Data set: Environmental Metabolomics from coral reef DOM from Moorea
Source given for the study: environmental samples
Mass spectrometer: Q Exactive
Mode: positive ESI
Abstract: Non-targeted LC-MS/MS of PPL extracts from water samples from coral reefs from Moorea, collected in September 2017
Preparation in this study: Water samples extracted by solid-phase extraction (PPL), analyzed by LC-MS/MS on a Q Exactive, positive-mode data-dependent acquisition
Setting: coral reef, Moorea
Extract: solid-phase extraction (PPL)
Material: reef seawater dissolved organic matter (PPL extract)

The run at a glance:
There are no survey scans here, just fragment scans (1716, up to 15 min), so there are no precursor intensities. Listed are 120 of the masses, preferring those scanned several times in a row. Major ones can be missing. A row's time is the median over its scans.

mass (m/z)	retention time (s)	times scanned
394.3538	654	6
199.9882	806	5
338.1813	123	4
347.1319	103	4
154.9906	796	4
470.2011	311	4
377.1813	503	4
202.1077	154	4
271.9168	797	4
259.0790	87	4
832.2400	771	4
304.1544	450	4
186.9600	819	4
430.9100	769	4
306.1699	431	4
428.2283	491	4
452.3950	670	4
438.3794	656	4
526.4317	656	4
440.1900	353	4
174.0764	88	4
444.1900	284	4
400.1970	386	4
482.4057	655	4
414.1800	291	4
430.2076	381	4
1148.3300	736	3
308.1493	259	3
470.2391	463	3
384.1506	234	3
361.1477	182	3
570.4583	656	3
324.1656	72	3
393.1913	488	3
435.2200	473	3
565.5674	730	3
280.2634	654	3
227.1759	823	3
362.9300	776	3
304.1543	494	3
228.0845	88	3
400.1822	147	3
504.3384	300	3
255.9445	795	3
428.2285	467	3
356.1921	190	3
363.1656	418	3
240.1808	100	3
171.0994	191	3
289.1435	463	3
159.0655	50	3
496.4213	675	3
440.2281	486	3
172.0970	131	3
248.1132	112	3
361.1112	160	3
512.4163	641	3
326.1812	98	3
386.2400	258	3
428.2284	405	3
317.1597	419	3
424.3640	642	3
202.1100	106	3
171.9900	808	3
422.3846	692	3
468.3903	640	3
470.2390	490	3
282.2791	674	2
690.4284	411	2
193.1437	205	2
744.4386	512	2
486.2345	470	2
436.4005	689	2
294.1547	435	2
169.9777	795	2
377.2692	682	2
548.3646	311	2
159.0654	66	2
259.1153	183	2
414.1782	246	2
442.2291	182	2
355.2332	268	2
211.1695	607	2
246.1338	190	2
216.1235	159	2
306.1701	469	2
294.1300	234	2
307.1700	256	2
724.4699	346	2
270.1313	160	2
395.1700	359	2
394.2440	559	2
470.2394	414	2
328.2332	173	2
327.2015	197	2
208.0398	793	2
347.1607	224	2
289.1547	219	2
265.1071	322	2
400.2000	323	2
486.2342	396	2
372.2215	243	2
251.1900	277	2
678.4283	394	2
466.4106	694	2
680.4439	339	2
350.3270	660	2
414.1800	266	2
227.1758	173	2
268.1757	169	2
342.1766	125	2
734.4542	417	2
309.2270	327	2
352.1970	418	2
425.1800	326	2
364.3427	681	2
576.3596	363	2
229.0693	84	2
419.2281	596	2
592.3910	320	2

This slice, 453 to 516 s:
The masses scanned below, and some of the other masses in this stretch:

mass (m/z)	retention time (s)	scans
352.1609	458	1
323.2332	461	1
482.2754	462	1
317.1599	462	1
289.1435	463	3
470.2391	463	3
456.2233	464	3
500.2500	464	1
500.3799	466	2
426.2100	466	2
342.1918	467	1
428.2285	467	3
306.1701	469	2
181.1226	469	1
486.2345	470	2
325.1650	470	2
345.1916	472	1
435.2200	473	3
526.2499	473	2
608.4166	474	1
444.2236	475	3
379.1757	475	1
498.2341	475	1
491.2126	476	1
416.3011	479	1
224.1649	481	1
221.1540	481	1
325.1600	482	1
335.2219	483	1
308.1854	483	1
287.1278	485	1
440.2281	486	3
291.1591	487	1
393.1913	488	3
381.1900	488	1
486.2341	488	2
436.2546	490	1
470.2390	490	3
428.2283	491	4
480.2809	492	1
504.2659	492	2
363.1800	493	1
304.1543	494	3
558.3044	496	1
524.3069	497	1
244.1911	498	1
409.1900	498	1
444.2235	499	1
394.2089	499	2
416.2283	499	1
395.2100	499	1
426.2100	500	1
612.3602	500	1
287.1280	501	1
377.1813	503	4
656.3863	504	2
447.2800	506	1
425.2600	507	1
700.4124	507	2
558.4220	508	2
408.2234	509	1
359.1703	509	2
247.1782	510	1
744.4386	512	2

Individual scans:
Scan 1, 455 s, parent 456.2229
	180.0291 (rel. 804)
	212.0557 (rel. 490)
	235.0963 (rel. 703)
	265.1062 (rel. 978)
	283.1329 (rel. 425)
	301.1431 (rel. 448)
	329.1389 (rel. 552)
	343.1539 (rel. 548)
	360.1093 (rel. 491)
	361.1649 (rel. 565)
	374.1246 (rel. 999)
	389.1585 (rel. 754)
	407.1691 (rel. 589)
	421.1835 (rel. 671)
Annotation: Assigned ions: 389.1585 C21H25O7+, 180.0291 C8H6NO4+. Composition C22H34NO9+; not identified further. (p = 0.99)

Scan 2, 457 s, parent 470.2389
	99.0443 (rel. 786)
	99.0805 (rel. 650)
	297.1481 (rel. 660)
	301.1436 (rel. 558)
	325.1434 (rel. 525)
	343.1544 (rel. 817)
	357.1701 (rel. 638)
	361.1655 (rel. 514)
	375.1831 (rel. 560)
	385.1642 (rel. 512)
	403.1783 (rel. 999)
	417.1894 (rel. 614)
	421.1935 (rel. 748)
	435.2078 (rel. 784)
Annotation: C23H36NO9+; most likely C23H32O9 as [M+NH4]+. No structure assigned.

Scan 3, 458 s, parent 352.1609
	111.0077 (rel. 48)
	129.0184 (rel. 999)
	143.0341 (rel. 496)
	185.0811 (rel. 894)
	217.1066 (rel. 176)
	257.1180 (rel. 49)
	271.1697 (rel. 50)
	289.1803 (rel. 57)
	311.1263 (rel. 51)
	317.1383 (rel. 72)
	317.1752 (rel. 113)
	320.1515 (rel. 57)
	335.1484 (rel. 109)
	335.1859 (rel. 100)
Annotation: Peaks explained: 217.1066 C10H17O5+, 185.0811 C9H13O4+, 143.0341 C6H7O4+, 129.0184 C5H5O4+. [M+NH4]+ of C14H22O9; a weak lead is CCCCOC(=O)COC(=O)CC(O)(CC(=O)OC)C(=O)OC or something close to it. (p = 0.52) Class: Carboxylic acids and derivatives.

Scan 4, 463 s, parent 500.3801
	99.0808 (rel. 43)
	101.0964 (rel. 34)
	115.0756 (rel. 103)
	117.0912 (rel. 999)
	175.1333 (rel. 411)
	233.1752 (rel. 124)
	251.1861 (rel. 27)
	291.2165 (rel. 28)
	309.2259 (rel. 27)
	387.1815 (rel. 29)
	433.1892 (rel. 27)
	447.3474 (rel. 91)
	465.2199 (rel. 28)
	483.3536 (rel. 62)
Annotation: Fragment formulas: 483.3536 C24H51O9+, 233.1752 C12H25O4+, 175.1333 C9H19O3+, 117.0912 C6H13O2+, 115.0756 C6H11O2+, 99.0808 C6H11O+. [M+NH4]+ of C24H50O9, probably PPG (8), CC(O)COC(C)COC(C)COC(C)COC(C)COC(C)COC(C)COC(C)CO. (p = 0.75).
Structure candidates for C24H50O9 [M+NH4]+, most likely first:
  PPG (8), CC(O)COC(C)COC(C)COC(C)COC(C)COC(C)COC(C)COC(C)CO: 0.75
  OCCCOCCCOCCCOCCCOCCCOCCCOCCCOCCCO: 0.05
  CC(O)COC(C)COC(C)COC(C)COCC(C)OCC(C)OCC(C)OCC(C)O: 0.04
  none of these: 0.16

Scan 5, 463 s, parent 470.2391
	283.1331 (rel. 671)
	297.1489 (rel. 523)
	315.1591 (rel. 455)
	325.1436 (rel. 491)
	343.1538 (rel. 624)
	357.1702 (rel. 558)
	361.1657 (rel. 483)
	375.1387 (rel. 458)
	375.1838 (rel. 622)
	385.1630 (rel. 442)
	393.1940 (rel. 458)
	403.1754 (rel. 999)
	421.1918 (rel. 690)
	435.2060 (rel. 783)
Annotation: Assigned product ions: 403.1754 C22H27O7+, 343.1538 C20H23O5+. Composition C23H36NO9+; not identified further.

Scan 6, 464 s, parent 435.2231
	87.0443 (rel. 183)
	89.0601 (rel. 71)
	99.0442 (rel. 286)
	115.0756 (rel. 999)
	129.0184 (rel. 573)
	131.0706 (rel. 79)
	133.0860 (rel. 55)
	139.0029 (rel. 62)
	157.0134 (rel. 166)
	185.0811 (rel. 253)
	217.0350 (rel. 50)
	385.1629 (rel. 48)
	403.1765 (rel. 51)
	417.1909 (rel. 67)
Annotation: C20H35O10+; most likely C20H34O10 as [M+H]+. No structure assigned. This scan alone may not settle the call. (p = 0.87)

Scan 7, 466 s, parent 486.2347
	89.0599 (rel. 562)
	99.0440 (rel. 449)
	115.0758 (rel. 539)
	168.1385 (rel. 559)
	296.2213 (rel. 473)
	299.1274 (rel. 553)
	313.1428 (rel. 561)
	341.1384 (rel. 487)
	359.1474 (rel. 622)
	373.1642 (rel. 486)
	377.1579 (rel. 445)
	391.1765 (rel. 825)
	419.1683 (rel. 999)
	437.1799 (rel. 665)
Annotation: Fragment formulas: 437.1799 C22H29O9+, 391.1765 C21H27O7+. Best ion formula, uncertain: C23H36NO10+. (p = 0.57)

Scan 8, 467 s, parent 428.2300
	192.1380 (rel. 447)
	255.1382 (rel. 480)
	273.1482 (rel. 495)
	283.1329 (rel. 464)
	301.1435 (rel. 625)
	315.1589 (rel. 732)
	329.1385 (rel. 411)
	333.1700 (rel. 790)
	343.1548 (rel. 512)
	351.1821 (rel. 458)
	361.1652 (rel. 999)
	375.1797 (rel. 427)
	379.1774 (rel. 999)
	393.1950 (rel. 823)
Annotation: Assigned product ions: 361.1652 C20H25O6+, 333.1700 C19H25O5+, 315.1589 C19H23O4+. Composition C21H34NO8+; not identified further. (p = 0.99)

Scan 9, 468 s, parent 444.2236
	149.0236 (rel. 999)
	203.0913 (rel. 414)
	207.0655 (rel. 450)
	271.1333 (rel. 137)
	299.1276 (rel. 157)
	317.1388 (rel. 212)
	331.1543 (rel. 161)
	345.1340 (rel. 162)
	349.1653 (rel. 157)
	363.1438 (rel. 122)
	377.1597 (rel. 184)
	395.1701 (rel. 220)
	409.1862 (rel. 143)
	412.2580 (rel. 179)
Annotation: Losses from the precursor: H2O + NH3 to 409.1862. Assigned ions: 207.0655 C11H11O4+, 149.0236 C8H5O3+. C21H34NO9+; most likely C21H30O9 as [M+NH4]+. No structure assigned. (p = 0.82)

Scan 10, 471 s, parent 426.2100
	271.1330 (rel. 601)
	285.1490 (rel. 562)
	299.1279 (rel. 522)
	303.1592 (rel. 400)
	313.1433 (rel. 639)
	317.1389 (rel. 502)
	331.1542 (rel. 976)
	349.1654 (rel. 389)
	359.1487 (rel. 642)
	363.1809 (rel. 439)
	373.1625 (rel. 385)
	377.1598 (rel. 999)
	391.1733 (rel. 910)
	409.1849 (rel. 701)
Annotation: Losses from the precursor: H2O + NH3 to 391.1733. Best ion formula, uncertain: C19H33NNaO8+. Another ion of the same compound would help confirm this. (p = 0.87)

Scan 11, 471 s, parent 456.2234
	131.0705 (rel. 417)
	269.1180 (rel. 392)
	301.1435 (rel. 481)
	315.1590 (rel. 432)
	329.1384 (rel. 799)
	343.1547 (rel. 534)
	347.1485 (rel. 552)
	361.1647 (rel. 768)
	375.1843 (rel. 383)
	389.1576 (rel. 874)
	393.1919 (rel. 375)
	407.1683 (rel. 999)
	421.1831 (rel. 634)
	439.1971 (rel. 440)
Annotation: Losses from the precursor: NH3 to 439.1971. Fragments: 361.1647 C20H25O6+, 329.1384 C19H21O5+. C22H34NO9+; most likely C22H30O9 as [M+NH4]+. No structure assigned. (p = 0.96)

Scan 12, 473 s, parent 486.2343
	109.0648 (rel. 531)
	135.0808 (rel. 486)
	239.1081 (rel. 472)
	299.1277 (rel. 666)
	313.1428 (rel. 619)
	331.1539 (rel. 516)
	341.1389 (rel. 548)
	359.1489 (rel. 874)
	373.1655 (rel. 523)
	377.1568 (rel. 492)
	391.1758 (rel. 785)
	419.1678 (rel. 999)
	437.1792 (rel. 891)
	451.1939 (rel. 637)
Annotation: Fragment formulas: 391.1758 C21H27O7+, 359.1489 C20H23O6+, 341.1389 C20H21O5+. C23H36NO10+; most likely C23H32O10 as [M+NH4]+. No structure assigned. (p = 0.94)

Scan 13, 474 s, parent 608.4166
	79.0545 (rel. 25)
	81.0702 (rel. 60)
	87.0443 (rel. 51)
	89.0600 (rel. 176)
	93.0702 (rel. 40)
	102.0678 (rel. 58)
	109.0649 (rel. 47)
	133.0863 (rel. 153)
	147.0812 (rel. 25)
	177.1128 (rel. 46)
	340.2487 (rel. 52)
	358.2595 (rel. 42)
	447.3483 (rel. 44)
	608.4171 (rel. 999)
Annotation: Best ion formula, uncertain: C34H58NO8+. (p = 0.88)

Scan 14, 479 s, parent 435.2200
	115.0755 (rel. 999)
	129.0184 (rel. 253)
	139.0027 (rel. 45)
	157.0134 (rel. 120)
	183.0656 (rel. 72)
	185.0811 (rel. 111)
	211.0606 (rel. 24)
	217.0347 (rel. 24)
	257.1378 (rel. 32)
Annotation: Small ions: 157.0134 C6H5O5+, 129.0184 C5H5O4+, 115.0755 C6H11O2+. Tentative formulas, best first: C24H35O5S+ 0.29. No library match.

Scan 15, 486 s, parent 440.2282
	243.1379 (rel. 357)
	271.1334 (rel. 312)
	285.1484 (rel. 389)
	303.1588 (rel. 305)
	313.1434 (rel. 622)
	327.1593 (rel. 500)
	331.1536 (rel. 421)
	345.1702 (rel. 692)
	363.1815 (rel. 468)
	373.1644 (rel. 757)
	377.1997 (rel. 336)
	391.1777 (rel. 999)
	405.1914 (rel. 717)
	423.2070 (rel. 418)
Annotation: Losses from the precursor: H2O + NH3 to 405.1914. Fragment formulas: 405.1914 C22H29O7+, 373.1644 C21H25O6+. C22H34NO8+; most likely C22H30O8 as [M+NH4]+. No structure assigned. (p = 0.94)

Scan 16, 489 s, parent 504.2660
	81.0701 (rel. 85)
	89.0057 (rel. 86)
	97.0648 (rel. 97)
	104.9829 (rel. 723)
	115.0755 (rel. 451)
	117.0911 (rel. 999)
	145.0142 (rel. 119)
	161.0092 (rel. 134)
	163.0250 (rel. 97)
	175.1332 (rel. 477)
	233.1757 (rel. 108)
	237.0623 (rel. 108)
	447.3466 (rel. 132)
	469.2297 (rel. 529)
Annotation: Losses from the precursor: H2O + NH3 to 469.2297. Best ion formula, uncertain: C21H46NO8S2+. (p = 0.89)

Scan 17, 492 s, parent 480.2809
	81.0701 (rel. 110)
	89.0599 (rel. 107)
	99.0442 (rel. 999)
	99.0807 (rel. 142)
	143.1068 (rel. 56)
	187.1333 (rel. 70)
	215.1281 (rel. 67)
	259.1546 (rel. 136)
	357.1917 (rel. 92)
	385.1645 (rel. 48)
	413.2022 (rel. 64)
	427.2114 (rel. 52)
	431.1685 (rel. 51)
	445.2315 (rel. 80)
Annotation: Peaks explained: 259.1546 C13H23O5+, 99.0807 C6H11O+, 99.0442 C5H7O2+. C22H42NO10+; most likely C22H38O10 as [M+NH4]+. No structure assigned. (p = 0.92)

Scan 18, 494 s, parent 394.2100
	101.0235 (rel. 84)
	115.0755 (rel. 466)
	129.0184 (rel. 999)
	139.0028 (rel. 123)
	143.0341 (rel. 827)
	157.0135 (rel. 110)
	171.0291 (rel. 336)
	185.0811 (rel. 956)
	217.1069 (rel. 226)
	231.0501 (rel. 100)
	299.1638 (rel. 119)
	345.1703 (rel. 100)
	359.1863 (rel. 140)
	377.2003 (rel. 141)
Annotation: Small ions: 171.0291 C7H7O5+, 157.0135 C6H5O5+, 143.0341 C6H7O4+, 129.0184 C5H5O4+, 115.0755 C6H11O2+. No formula scored well. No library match.

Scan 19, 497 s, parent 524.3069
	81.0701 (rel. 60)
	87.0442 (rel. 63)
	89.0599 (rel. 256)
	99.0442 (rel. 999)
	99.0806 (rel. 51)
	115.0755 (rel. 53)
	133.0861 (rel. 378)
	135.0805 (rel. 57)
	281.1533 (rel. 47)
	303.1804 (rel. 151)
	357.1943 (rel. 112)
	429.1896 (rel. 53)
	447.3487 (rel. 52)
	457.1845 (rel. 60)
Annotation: Fragments: 133.0861 C6H13O3+, 99.0442 C5H7O2+, 89.0599 C4H9O2+. C24H46NO11+; most likely C24H42O11 as [M+NH4]+. No structure assigned. (p = 0.94) Class: Organooxygen compounds.

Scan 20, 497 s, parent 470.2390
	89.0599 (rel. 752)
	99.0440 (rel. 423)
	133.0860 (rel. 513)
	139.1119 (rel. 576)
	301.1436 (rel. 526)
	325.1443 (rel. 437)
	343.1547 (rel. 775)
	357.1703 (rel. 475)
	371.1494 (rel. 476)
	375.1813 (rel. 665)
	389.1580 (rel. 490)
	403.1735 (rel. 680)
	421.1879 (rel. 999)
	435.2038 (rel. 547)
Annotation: Assigned product ions: 375.1813 C21H27O6+, 371.1494 C21H23O6+, 343.1547 C20H23O5+, 139.1119 C9H15O+, 133.0860 C6H13O3+, 89.0599 C4H9O2+. C23H36NO9+; most likely C23H32O9 as [M+NH4]+. No structure assigned. (p = 0.96)

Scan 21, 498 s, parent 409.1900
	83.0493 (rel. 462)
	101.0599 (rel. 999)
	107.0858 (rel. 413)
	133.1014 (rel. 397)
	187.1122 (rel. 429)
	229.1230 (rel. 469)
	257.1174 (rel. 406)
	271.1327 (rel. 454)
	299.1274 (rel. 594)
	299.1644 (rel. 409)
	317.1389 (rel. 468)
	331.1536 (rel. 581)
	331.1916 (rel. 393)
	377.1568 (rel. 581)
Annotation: Reads as calcium adduct ion (CaC17H36NO5Cl+). (p = 0.66)

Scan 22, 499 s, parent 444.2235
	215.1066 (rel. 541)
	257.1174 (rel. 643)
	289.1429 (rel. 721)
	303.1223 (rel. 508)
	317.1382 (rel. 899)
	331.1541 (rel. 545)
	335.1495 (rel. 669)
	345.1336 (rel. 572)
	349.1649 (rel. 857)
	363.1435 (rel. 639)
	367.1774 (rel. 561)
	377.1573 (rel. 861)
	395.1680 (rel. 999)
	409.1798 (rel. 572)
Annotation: Composition C21H34NO9+; not identified further. (p = 0.99)

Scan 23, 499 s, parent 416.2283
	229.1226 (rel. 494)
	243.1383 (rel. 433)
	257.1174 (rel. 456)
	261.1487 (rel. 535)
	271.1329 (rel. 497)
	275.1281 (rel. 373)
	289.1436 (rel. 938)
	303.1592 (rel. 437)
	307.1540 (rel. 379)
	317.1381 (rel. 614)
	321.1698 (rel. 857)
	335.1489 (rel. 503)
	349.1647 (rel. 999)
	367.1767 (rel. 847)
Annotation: Assigned ions: 367.1767 C19H27O7+, 349.1647 C19H25O6+, 335.1489 C18H23O6+, 321.1698 C18H25O5+, 317.1381 C18H21O5+, 289.1436 C17H21O4+. C20H34NO8+; most likely C20H30O8 as [M+NH4]+. No structure assigned. (p = 0.97)

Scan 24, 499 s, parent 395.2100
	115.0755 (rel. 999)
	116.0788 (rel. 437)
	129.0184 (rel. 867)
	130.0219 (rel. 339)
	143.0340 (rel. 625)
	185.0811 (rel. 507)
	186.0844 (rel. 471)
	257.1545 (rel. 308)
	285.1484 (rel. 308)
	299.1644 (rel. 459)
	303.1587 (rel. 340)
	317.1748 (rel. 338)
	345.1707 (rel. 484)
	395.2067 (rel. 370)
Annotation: Small ions: 143.0340 C6H7O4+, 129.0184 C5H5O4+, 115.0755 C6H11O2+. No formula scored well. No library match.

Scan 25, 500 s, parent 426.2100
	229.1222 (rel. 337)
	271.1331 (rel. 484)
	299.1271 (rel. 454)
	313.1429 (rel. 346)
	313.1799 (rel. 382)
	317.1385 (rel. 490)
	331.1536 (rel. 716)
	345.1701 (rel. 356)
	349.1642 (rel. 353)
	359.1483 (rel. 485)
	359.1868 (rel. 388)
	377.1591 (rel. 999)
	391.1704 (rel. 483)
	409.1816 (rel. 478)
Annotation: No formula scored well. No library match.

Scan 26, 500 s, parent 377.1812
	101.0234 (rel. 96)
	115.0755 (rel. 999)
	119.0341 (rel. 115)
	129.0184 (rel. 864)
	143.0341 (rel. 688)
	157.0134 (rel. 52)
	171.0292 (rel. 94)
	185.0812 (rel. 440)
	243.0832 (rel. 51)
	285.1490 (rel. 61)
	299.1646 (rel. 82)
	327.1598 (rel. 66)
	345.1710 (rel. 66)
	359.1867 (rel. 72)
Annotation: Assigned product ions: 185.0812 C9H13O4+, 143.0341 C6H7O4+, 129.0184 C5H5O4+, 119.0341 C4H7O4+, 115.0755 C6H11O2+, 101.0234 C4H5O3+. [M+H]+ of C17H28O9; a weak lead is CCCCOC(=O)CC(O)(CC(=O)OCCCC)C(=O)OCC(=O)OC or something close to it. (p = 0.51)

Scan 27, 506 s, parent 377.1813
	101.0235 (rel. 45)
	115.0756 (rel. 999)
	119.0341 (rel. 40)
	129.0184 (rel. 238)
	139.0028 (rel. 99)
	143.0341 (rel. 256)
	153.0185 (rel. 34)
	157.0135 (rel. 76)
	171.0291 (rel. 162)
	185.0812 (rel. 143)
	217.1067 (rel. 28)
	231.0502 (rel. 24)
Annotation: Fragments: 143.0341 C6H7O4+, 115.0756 C6H11O2+. [M+H]+ of C17H28O9; a weak lead is CCCCOC(=O)CC(O)(CC(=O)OCCCC)C(=O)OCC(=O)OC or something close to it. (p = 0.52)

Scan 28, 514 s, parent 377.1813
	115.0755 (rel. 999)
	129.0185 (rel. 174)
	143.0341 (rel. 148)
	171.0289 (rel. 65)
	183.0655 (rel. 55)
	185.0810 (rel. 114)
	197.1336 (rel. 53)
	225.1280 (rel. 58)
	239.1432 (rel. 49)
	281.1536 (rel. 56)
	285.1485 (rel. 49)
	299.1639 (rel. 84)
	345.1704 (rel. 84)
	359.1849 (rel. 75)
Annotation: Peaks explained: 225.1280 C16H17O+, 185.0810 C9H13O4+, 171.0289 C7H7O5+, 143.0341 C6H7O4+, 129.0185 C5H5O4+, 115.0755 C6H11O2+. [M+H]+ of C17H28O9; a weak lead is CCCCOC(=O)CC(O)(CC(=O)OCCCC)C(=O)OCC(=O)OC or something close to it. (p = 0.51) Class: Carboxylic acids and derivatives.

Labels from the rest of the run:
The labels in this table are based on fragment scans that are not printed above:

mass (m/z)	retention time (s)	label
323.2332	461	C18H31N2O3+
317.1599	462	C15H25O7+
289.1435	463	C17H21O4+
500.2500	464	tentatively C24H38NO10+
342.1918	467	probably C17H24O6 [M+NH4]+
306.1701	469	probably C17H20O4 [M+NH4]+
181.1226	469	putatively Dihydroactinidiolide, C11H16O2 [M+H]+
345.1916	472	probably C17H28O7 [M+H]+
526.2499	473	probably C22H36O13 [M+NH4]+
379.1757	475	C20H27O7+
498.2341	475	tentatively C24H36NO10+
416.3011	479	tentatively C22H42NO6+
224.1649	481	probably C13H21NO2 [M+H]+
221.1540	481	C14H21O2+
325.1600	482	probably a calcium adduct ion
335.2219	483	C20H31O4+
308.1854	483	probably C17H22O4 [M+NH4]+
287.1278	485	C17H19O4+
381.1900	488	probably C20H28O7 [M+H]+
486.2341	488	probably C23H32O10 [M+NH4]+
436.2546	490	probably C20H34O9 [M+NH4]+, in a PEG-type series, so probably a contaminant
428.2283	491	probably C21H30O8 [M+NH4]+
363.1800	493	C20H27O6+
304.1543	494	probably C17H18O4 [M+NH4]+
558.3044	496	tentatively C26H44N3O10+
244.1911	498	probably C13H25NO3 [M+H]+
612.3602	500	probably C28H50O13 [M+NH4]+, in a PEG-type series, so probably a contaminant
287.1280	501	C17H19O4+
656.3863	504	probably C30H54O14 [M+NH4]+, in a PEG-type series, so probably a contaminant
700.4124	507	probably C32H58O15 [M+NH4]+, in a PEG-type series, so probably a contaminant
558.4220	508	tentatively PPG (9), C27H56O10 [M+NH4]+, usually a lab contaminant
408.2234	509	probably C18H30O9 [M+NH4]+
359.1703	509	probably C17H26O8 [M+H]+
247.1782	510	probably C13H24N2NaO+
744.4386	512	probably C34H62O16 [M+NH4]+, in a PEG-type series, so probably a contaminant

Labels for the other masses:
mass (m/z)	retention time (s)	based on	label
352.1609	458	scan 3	tentatively CCCCOC(=O)COC(=O)CC(O)(CC(=O)OC)C(=O)OC or an isomer, C14H22O9 [M+NH4]+, usually a lab contaminant
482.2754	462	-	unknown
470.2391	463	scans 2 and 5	probably C23H32O9 [M+NH4]+
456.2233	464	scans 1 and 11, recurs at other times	probably C22H30O9 [M+NH4]+ (perhaps background, or a peak's tail)
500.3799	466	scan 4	likely PPG (8), C24H50O9 [M+NH4]+, usually a lab contaminant
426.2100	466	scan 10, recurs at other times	tentatively C19H33NNaO8+ (perhaps background, or a peak's tail)
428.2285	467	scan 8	C21H34NO8+
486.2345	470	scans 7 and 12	probably C23H32O10 [M+NH4]+
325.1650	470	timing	probably [M+H]+ of the molecule that gives 342.1918 (C17H24O6)
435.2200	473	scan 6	probably C20H34O10 [M+H]+
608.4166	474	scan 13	tentatively C34H58NO8+
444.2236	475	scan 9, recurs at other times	probably C21H30O9 [M+NH4]+ (perhaps background, or a peak's tail)
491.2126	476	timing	probably [M+H-H2O]+ of the molecule that gives 526.2499 (C22H36O13)
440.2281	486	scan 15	probably C22H30O8 [M+NH4]+
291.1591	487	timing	probably [M+H]+ of the molecule that gives 308.1854 (C17H22O4)
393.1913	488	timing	probably [M+H-H2O]+ of the molecule that gives 428.2283 (C21H30O8)
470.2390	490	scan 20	probably C23H32O9 [M+NH4]+
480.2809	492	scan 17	probably C22H38O10 [M+NH4]+, in a PEG-type series, so probably a contaminant
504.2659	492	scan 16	tentatively C21H46NO8S2+
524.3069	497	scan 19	probably C24H42O11 [M+NH4]+, in a PEG-type series, so probably a contaminant
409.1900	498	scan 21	probably a calcium adduct ion
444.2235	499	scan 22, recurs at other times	C21H34NO9+ (perhaps background, or a peak's tail)
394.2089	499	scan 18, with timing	probably [M+NH4]+ of the molecule that gives 377.1813 (tentatively CCCCOC(=O)CC(O)(CC(=O)OCCCC)C(=O)OCC(=O)OC or an isomer)
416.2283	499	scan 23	probably C20H30O8 [M+NH4]+
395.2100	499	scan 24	unknown
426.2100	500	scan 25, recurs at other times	unknown (perhaps background, or a peak's tail)
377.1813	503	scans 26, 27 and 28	tentatively CCCCOC(=O)CC(O)(CC(=O)OCCCC)C(=O)OCC(=O)OC or an isomer, C17H28O9 [M+H]+
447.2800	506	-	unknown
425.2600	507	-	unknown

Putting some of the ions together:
- At 467 s, 2 masses probably come from one molecule, C17H24O6: 342.1918 [M+NH4]+ and 325.1650 [M+H]+.
- At 473 s, 2 masses probably come from one molecule, C22H36O13: 526.2499 [M+NH4]+ and 491.2126 [M+H-H2O]+.
- At 483 s, 2 masses probably come from one molecule, C17H22O4: 308.1854 [M+NH4]+ and 291.1591 [M+H]+.
- At 491 s, 2 masses probably come from one molecule, C21H30O8: 428.2283 [M+NH4]+ and 393.1913 [M+H-H2O]+.
- At 503 s, 2 masses probably come from one molecule, tentatively CCCCOC(=O)CC(O)(CC(=O)OCCCC)C(=O)OCC(=O)OC or an isomer (C17H28O9): 377.1813 [M+H]+ and 394.2089 [M+NH4]+.